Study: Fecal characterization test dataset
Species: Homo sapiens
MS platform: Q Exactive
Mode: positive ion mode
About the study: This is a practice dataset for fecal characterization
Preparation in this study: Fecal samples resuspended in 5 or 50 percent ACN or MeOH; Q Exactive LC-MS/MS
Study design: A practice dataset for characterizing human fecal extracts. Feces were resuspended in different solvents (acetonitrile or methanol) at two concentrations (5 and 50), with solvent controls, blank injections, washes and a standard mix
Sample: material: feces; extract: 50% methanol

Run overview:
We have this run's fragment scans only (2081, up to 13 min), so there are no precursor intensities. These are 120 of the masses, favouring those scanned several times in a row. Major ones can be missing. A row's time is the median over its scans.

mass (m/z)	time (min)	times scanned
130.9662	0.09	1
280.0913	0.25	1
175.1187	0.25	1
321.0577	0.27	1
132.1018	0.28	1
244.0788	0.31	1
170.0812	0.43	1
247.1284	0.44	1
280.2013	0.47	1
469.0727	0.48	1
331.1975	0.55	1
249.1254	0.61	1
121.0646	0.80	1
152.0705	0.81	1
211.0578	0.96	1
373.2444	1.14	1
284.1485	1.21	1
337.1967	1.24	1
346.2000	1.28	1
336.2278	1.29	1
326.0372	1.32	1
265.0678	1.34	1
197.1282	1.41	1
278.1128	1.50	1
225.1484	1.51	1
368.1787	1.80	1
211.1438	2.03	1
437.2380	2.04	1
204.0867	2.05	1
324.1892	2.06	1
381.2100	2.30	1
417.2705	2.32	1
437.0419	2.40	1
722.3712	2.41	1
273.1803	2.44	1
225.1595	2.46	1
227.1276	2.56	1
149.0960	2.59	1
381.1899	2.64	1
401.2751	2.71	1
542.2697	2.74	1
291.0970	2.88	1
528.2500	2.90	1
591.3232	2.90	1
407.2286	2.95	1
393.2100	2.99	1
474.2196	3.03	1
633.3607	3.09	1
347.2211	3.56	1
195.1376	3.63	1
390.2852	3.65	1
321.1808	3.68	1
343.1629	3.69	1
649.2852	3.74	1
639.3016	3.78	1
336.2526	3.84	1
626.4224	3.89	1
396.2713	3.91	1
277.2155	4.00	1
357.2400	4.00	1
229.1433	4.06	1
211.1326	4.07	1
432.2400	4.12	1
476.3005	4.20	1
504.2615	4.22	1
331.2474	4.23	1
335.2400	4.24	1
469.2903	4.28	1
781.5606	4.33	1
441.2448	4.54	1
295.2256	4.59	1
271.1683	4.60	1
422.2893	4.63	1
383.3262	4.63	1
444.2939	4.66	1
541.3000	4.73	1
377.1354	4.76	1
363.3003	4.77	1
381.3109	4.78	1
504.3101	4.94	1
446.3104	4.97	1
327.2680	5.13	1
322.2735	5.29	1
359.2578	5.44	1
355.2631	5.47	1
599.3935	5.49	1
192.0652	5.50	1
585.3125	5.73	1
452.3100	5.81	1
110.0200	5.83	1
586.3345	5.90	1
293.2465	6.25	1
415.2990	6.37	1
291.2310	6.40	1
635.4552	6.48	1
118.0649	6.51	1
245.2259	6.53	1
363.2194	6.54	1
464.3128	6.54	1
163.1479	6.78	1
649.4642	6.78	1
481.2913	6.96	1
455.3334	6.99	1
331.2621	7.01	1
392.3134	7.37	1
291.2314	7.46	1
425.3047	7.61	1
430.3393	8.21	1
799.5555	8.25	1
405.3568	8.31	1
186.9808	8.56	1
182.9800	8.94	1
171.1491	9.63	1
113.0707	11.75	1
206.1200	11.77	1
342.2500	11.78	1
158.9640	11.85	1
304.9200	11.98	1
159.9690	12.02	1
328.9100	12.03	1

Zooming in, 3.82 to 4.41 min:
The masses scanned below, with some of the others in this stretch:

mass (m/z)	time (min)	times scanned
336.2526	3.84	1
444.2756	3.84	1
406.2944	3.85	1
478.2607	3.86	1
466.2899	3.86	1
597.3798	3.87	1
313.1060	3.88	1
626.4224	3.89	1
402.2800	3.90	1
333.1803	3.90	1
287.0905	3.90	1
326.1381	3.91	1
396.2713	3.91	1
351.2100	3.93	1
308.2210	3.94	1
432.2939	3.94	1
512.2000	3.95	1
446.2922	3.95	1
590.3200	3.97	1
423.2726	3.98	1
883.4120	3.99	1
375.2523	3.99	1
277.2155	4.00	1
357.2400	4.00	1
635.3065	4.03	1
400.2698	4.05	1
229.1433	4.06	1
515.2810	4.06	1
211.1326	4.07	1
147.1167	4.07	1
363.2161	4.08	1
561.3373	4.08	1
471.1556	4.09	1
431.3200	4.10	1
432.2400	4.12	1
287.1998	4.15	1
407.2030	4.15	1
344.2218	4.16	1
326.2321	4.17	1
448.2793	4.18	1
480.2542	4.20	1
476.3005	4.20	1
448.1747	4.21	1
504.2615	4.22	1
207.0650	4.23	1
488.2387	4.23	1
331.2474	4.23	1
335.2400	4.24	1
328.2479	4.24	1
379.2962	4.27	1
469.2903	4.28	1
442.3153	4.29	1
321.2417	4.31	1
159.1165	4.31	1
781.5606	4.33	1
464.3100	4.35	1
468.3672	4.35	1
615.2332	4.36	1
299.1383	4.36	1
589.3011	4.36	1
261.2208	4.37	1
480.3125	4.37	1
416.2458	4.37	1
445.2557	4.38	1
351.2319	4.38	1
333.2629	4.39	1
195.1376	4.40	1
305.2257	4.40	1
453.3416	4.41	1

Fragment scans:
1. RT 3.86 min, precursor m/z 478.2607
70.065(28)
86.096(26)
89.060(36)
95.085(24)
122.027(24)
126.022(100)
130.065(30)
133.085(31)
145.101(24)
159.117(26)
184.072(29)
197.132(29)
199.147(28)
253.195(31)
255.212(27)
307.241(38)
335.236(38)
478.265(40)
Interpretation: Tentative composition C26H40NO5S+. (p = 0.74).
Assigned peaks:
  70.065 C4H8N+
  86.096 C5H12N+
  95.085 C7H11+
  122.027 C3H8NO2S+
  126.022 C2H8NO3S+
  130.065 C9H8N+
  145.101 C11H13+
  159.117 C12H15+
  197.132 C15H17+
  199.147 C15H19+
  253.195 C19H25+
  255.212 C19H27+
  307.241 C23H31+
  335.236 C24H31O+
  478.265 C26H40NO5S+ precursor

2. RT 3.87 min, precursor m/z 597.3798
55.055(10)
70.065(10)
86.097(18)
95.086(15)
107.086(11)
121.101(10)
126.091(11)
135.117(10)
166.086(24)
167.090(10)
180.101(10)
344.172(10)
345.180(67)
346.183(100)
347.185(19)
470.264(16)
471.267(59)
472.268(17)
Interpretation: Low-mass fragments fit 135.117 C10H15+, 126.091 C7H12NO+, 121.101 C9H13+, 107.086 C8H11+, 95.086 C7H11+, 86.097 C5H12N+, 70.065 C4H8N+, 55.055 C4H7+. No confident formula. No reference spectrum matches.

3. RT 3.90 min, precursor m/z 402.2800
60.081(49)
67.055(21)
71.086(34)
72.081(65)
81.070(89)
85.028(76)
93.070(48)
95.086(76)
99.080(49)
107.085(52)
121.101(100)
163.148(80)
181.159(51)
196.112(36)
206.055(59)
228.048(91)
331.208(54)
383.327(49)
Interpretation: Low-mass fragments fit 163.148 C12H19+, 121.101 C9H13+, 107.085 C8H11+, 99.080 C6H11O+, 95.086 C7H11+, 93.070 C7H9+, 85.028 C4H5O2+, 81.070 C6H9+, 72.081 C4H10N+, 71.086 C5H11+, 67.055 C5H7+, 60.081 C3H10N+. Often a marker: 85.028 (the acylcarnitine marker); isomers are possible. No confident formula. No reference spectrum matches.

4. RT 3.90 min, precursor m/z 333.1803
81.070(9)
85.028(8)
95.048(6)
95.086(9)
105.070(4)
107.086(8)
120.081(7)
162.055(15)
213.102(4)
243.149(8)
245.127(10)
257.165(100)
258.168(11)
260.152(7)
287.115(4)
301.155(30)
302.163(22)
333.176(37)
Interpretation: C18H25N2O4+; most likely C18H24N2O4 as [M+H]+. No structure assigned. (p = 0.71).
Assigned peaks:
  81.070 C6H9+
  85.028 C4H5O2+
  95.048 C6H7O+
  95.086 C7H11+
  107.086 C8H11+
  120.081 C8H10N+
  162.055 C9H8NO2+
  213.102 C13H13N2O+
  243.149 C15H19N2O+
  245.127 C14H17N2O2+
  257.165 C16H21N2O+
  301.155 C17H21N2O3+
  302.163 C17H22N2O3+•

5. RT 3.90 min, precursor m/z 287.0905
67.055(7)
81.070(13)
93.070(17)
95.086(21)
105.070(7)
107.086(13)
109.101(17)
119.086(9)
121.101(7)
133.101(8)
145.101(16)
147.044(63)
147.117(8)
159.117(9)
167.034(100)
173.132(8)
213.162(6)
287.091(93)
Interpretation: Tentatively Sakuranetin, COc1cc(O)c2c(c1)OC(c1ccc(O)cc1)CC2=O or a related isomer (C16H14O5, [M+H]+). (p = 0.58).
Assigned peaks:
  67.055 C5H7+
  81.070 C6H9+
  93.070 C7H9+
  105.070 C8H9+
  107.086 C8H11+
  119.086 C9H11+
  147.044 C9H7O2+
  167.034 C8H7O4+
  287.091 C16H15O5+ precursor
Structure candidates for C16H14O5 [M+H]+, most likely first:
  Helichrysetin, COc1cc(O)cc(O)c1C(=O)C=Cc1ccc(O)cc1, p=11%
  Sakuranetin, COc1cc(O)c2c(c1)OC(c1ccc(O)cc1)CC2=O, p=11%
  COc1cc(O)cc2c1C(=O)CC(c1ccc(O)cc1)O2, p=3%
  other, p=75%

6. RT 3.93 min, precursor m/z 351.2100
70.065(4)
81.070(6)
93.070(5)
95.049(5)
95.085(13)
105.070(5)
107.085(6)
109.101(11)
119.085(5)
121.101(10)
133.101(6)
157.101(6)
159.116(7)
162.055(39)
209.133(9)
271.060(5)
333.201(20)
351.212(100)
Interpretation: Losses from the precursor: H2O to 333.201. Formula candidates: C19H31N2O2S+ 0.87. The first would be C19H30N2O2S as [M+H]+. If C19H31N2O2S+: peaks explained: 333.201 C19H29N2OS+, 209.133 C16H17+, 162.055 C9H8NO2+, 159.116 C12H15+, 157.101 C12H13+, 133.101 C10H13+, 121.101 C9H13+, 119.085 C9H11+, 109.101 C8H13+, 107.085 C8H11+, 105.070 C8H9+, 95.085 C7H11+, 95.049 C6H7O+, 93.070 C7H9+, 81.070 C6H9+, 70.065 C4H8N+. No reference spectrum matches.

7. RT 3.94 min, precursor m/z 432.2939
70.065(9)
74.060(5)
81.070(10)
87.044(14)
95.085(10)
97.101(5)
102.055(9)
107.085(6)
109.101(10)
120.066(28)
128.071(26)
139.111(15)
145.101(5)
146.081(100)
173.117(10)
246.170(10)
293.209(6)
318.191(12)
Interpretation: Formula candidates: C22H42NO7+ 0.57. If C22H42NO7+: assigned ions: 318.191 C15H28NO6+, 246.170 C12H24NO4+, 173.117 C9H17O3+, 146.081 C6H12NO3+, 145.101 C11H13+, 139.111 C9H15O+, 128.071 C6H10NO2+, 120.066 C4H10NO3+, 109.101 C8H13+, 107.085 C8H11+, 102.055 C4H8NO2+, 97.101 C7H13+, 95.085 C7H11+, 87.044 C4H7O2+, 81.070 C6H9+, 74.060 C3H8NO+, 70.065 C4H8N+. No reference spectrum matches.

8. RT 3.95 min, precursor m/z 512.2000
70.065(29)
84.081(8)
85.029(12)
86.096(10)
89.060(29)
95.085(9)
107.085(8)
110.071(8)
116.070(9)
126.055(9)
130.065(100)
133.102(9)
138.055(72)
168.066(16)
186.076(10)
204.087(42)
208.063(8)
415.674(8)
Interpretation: Low-mass fragments fit 168.066 C8H10NO3+, 138.055 C7H8NO2+, 133.102 C10H13+, 130.065 C9H8N+, 126.055 C6H8NO2+, 116.070 C5H10NO2+, 110.071 C5H8N3+, 107.085 C8H11+, 95.085 C7H11+, 89.060 C4H9O2+, 86.096 C5H12N+, 85.029 C4H5O2+, 84.081 C5H10N+, 70.065 C4H8N+. Often a marker: 130.065 (indole methylene), 89.060 (polyethylene glycol unit), 70.065 (proline immonium); isomers are possible. No confident formula. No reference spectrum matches.

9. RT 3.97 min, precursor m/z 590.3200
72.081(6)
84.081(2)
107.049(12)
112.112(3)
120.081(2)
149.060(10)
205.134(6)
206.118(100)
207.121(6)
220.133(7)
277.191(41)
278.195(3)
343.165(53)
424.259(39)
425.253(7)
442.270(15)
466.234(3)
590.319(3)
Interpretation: Low-mass fragments fit 107.049 C7H7O+, 72.081 C4H10N+. No confident formula. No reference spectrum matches.

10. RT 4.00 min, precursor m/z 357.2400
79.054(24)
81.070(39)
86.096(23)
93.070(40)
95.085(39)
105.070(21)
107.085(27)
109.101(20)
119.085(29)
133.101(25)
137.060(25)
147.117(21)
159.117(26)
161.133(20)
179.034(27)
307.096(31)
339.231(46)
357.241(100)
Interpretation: Losses from the precursor: H2O to 339.231. Low-mass fragments fit 161.133 C12H17+, 159.117 C12H15+, 147.117 C11H15+, 133.101 C10H13+, 119.085 C9H11+, 109.101 C8H13+, 107.085 C8H11+, 105.070 C8H9+, 95.085 C7H11+, 93.070 C7H9+, 86.096 C5H12N+, 81.070 C6H9+, 79.054 C6H7+. Often a marker: 86.096 (leucine or isoleucine immonium); isomers are possible. No confident formula. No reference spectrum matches.

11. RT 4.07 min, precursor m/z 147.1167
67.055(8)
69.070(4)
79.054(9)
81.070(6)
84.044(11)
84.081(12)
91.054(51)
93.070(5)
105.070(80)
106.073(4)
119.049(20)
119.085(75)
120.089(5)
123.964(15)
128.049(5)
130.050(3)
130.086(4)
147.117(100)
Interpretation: Losses from the precursor: C2H4 to 119.085, C3H6 to 105.070, C4H8 to 91.054, C5H8 to 79.054. Low-mass fragments fit 119.085 C9H11+, 105.070 C8H9+, 93.070 C7H9+, 91.054 C7H7+, 81.070 C6H9+, 79.054 C6H7+, 67.055 C5H7+. Often a marker: 91.054 (benzyl or tropylium); isomers are possible. No confident formula. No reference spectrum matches.

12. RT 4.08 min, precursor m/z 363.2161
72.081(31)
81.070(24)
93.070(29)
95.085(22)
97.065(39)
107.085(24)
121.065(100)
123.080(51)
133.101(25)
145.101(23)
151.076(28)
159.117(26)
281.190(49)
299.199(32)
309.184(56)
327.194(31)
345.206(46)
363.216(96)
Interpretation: Losses from the precursor: H2O to 345.206, 2 H2O to 327.194, 3 H2O to 309.184, CH2O2 + H2O to 299.199. Low-mass fragments fit 159.117 C12H15+, 151.076 C9H11O2+, 145.101 C11H13+, 133.101 C10H13+, 123.080 C8H11O+, 121.065 C8H9O+, 107.085 C8H11+, 97.065 C6H9O+, 95.085 C7H11+, 93.070 C7H9+, 81.070 C6H9+, 72.081 C4H10N+. No confident formula. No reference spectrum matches.

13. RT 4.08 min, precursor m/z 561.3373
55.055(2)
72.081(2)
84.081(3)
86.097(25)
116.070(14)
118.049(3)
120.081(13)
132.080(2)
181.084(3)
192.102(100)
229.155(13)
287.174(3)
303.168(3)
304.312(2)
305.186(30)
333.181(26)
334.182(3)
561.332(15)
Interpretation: Low-mass fragments fit 120.081 C8H10N+, 116.070 C5H10NO2+, 86.097 C5H12N+. Often a marker: 86.097 (leucine or isoleucine immonium); isomers are possible. No confident formula. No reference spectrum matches.

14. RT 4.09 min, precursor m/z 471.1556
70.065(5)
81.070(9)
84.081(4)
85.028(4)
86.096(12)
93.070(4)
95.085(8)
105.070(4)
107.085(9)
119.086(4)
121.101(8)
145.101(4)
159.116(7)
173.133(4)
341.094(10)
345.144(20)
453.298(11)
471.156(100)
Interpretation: Low-mass fragments fit 173.133 C13H17+, 159.116 C12H15+, 145.101 C11H13+, 121.101 C9H13+, 119.086 C9H11+, 107.085 C8H11+, 105.070 C8H9+, 95.085 C7H11+, 93.070 C7H9+, 86.096 C5H12N+, 85.028 C4H5O2+, 84.081 C5H10N+, 81.070 C6H9+, 70.065 C4H8N+. Often a marker: 86.096 (leucine or isoleucine immonium), 84.081 (lysine or pipecolate immonium), 70.065 (proline immonium); isomers are possible. No confident formula. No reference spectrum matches.

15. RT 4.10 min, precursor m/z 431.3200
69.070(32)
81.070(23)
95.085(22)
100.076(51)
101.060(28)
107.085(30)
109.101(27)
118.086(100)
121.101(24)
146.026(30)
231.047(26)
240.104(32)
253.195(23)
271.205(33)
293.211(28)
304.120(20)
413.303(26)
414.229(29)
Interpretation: Low-mass fragments fit 121.101 C9H13+, 118.086 C5H12NO2+, 109.101 C8H13+, 107.085 C8H11+, 101.060 C5H9O2+, 100.076 C5H10NO+, 95.085 C7H11+, 81.070 C6H9+, 69.070 C5H9+. No confident formula. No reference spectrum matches.

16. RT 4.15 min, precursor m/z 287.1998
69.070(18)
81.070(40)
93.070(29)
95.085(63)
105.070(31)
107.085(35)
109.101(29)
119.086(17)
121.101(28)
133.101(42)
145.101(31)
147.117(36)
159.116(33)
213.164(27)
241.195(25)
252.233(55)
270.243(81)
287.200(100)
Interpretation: Composition C19H27O2+; not identified further. (p = 1.00).
Assigned peaks:
  69.070 C5H9+
  81.070 C6H9+
  93.070 C7H9+
  95.085 C7H11+
  105.070 C8H9+
  107.085 C8H11+
  109.101 C8H13+
  119.086 C9H11+
  121.101 C9H13+
  133.101 C10H13+
  145.101 C11H13+
  147.117 C11H15+
  159.116 C12H15+
  213.164 C16H21+
  241.195 C18H25+
  287.200 C19H27O2+ precursor

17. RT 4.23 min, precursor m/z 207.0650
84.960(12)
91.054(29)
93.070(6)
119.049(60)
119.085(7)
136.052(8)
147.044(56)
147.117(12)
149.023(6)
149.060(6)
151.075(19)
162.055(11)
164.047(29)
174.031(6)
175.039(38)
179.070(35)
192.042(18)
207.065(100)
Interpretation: Composition C11H11O4+; not identified further. (p = 1.00).
Assigned peaks:
  91.054 C7H7+
  93.070 C7H9+
  119.049 C8H7O+
  119.085 C9H11+
  136.052 C8H8O2+•
  147.044 C9H7O2+
  149.023 C8H5O3+
  149.060 C9H9O2+
  151.075 C9H11O2+
  164.047 C9H8O3+•
  174.031 C10H6O3+•
  175.039 C10H7O3+
  179.070 C10H11O3+
  192.042 C10H8O4+•
  207.065 C11H11O4+ precursor

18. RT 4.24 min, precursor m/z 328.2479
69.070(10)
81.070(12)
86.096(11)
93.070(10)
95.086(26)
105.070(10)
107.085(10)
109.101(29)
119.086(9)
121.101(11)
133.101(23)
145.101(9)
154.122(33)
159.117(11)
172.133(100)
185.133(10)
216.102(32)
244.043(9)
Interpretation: Tentative composition C18H34NO4+. (p = 0.68).
Assigned peaks:
  69.070 C5H9+
  81.070 C6H9+
  93.070 C7H9+
  95.086 C7H11+
  105.070 C8H9+
  107.085 C8H11+
  109.101 C8H13+
  119.086 C9H11+
  121.101 C9H13+
  133.101 C10H13+
  145.101 C11H13+
  154.122 C9H16NO+
  159.117 C12H15+
  172.133 C9H18NO2+

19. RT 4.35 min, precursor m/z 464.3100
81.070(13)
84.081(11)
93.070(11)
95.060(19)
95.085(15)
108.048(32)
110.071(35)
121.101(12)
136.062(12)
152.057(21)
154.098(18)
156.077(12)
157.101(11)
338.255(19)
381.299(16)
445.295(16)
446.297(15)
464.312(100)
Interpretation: Tentative composition C25H42N3O5+. This scan alone may not settle the call. (p = 0.73).
Assigned peaks:
  81.070 C6H9+
  84.081 C5H10N+
  93.070 C7H9+
  95.060 C5H7N2+
  95.085 C7H11+
  110.071 C5H8N3+
  121.101 C9H13+
  154.098 C7H12N3O+
  156.077 C6H10N3O2+
  157.101 C12H13+
  338.255 C19H34N2O3+•
  445.295 C25H39N3O4+•
  464.312 C25H42N3O5+ precursor

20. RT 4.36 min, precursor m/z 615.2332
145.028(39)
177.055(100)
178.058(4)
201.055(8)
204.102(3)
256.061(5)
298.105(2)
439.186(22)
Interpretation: Tentative composition C34H35N2O9+. (p = 0.78).
Assigned peaks:
  145.028 C9H5O2+
  177.055 C10H9O3+
  201.055 C12H9O3+
  256.061 C14H10NO4+
  439.186 C24H27N2O6+

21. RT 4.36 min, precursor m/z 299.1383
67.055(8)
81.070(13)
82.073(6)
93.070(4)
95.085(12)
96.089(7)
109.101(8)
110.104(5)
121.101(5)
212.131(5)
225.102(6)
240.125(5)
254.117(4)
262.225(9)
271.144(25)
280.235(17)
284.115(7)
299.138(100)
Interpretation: Tentative composition C17H19N2O3+. This ion alone may not settle the call. (p = 0.71).
Assigned peaks:
  67.055 C5H7+
  81.070 C6H9+
  93.070 C7H9+
  95.085 C7H11+
  109.101 C8H13+
  121.101 C9H13+
  212.131 C14H16N2+•
  225.102 C14H13N2O+
  240.125 C15H16N2O+•
  254.117 C16H16NO2+
  271.144 C16H19N2O2+
  284.115 C16H16N2O3+•
  299.138 C17H19N2O3+ precursor

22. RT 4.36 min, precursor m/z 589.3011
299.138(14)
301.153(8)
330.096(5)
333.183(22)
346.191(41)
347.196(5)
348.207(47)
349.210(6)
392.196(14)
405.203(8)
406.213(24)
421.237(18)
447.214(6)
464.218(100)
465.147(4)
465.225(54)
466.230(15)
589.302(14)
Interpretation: C33H41N4O6+; most likely C33H40N4O6 as [M+H]+. No structure assigned. (p = 0.85).
Assigned peaks:
  299.138 C17H19N2O3+
  330.096 C17H16NO6+
  333.183 C21H23N3O+•
  346.191 C22H24N3O+
  348.207 C22H26N3O+
  392.196 C23H26N3O3+
  405.203 C21H29N2O6+
  406.213 C24H28N3O3+
  464.218 C26H30N3O5+
  465.225 C26H31N3O5+•
  589.302 C33H41N4O6+ precursor
Structure candidates for C33H40N4O6 [M+H]+, most likely first:
  CC=C1C(=CC2=NC(=Cc3[nH]c(CC4NC(=O)C(CC)=C4C)c(C)c3CCC(=O)O)C(CCC(=O)O)=C2C)NC(=O)C1C (in silico), p=13%
  other, p=87%

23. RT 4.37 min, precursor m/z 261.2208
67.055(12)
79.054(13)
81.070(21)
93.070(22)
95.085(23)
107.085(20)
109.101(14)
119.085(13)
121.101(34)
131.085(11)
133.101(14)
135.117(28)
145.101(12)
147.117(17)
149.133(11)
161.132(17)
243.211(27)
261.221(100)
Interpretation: Tentatively the lipid FA 18:3 (C18H30O2, [M+H-H2O]+). (p = 0.54).
Assigned peaks:
  67.055 C5H7+
  79.054 C6H7+
  81.070 C6H9+
  93.070 C7H9+
  95.085 C7H11+
  107.085 C8H11+
  109.101 C8H13+
  119.085 C9H11+
  121.101 C9H13+
  131.085 C10H11+
  133.101 C10H13+
  135.117 C10H15+
  145.101 C11H13+
  147.117 C11H15+
  149.133 C11H17+
  161.132 C12H17+
  243.211 C18H27+
  261.221 C18H29O+ precursor

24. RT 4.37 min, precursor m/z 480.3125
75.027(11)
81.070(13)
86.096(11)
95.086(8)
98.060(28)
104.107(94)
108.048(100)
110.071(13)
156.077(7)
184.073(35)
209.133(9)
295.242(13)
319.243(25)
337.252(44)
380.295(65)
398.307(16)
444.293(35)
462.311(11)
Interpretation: Losses from the precursor: 2 H2O to 444.293. Low-mass fragments fit 110.071 C5H8N3+, 104.107 C5H14NO+, 98.060 C5H8NO+, 95.086 C7H11+, 86.096 C5H12N+, 81.070 C6H9+. Often a marker: 104.107 (choline); isomers are possible. Formula candidates: C27H46NO4S+ 0.49. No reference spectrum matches.

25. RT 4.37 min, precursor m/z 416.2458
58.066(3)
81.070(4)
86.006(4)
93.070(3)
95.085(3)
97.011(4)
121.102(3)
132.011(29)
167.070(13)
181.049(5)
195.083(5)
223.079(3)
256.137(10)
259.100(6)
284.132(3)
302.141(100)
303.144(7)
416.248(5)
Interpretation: Formula candidates: C21H38NO5S+ 0.83. The first would be C21H37NO5S as [M+H]+. If C21H38NO5S+: fragments: 302.141 C14H24NO4S+, 259.100 C12H19O4S+, 256.137 C13H22NO2S+, 195.083 C11H15OS+, 181.049 C9H9O4+, 167.070 C9H11O3+, 132.011 C4H6NO2S+, 97.011 C5H5S+, 86.006 C3H4NS+. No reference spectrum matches.

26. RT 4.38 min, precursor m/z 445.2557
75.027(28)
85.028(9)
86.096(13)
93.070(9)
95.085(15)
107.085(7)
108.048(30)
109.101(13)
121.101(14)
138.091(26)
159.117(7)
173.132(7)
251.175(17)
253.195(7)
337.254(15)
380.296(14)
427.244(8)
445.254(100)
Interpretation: Losses from the precursor: H2O to 427.244. Low-mass fragments fit 173.132 C13H17+, 159.117 C12H15+, 138.091 C8H12NO+, 121.101 C9H13+, 109.101 C8H13+, 107.085 C8H11+, 95.085 C7H11+, 93.070 C7H9+, 86.096 C5H12N+, 85.028 C4H5O2+. Often a marker: 86.096 (leucine or isoleucine immonium); isomers are possible. No confident formula. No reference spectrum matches.

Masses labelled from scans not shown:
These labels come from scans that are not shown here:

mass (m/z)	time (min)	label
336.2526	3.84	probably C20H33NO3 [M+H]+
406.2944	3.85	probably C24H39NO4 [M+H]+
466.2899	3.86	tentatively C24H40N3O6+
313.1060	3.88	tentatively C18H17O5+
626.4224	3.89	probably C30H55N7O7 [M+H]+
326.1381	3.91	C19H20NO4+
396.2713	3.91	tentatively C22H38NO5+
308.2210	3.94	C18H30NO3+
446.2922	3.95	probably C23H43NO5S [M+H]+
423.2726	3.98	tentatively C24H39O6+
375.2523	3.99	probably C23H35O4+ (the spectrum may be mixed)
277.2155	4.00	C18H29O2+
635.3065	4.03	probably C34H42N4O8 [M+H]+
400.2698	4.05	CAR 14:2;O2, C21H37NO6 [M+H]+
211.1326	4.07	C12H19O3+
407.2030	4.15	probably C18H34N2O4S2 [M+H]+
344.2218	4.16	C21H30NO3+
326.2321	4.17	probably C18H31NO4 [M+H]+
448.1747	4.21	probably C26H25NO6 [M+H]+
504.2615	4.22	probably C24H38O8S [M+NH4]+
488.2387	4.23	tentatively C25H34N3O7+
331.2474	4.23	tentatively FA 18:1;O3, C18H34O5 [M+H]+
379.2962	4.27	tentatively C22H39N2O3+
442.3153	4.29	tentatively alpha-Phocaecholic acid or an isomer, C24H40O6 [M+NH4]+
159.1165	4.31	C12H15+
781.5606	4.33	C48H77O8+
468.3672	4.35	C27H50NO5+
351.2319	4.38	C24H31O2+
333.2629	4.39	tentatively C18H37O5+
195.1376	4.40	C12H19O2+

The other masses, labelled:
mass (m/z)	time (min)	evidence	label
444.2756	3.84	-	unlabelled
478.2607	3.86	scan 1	tentatively C26H40NO5S+
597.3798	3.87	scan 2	unlabelled
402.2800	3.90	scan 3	unlabelled
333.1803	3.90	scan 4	probably C18H24N2O4 [M+H]+
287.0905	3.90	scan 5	tentatively Sakuranetin or an isomer, C16H14O5 [M+H]+
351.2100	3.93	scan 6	unlabelled
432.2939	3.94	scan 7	unlabelled
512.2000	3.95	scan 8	unlabelled
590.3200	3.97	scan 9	unlabelled
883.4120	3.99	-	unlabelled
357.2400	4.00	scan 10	unlabelled
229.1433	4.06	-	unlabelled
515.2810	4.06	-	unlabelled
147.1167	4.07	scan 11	unlabelled
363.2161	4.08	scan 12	unlabelled
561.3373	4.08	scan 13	unlabelled
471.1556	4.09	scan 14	unlabelled
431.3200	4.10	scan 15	unlabelled
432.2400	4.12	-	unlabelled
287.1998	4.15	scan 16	C19H27O2+
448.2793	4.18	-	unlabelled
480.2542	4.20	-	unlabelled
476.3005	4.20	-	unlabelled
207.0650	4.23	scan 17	C11H11O4+
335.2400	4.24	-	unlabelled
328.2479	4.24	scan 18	tentatively C18H34NO4+
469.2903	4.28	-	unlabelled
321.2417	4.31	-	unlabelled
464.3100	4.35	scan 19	tentatively C25H42N3O5+
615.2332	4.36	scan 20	tentatively C34H35N2O9+
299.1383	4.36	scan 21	tentatively C17H19N2O3+
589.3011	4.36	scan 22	probably C33H40N4O6 [M+H]+
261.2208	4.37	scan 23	tentatively FA 18:3, C18H30O2 [M+H-H2O]+
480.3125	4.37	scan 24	unlabelled
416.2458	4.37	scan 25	unlabelled
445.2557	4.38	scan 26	unlabelled
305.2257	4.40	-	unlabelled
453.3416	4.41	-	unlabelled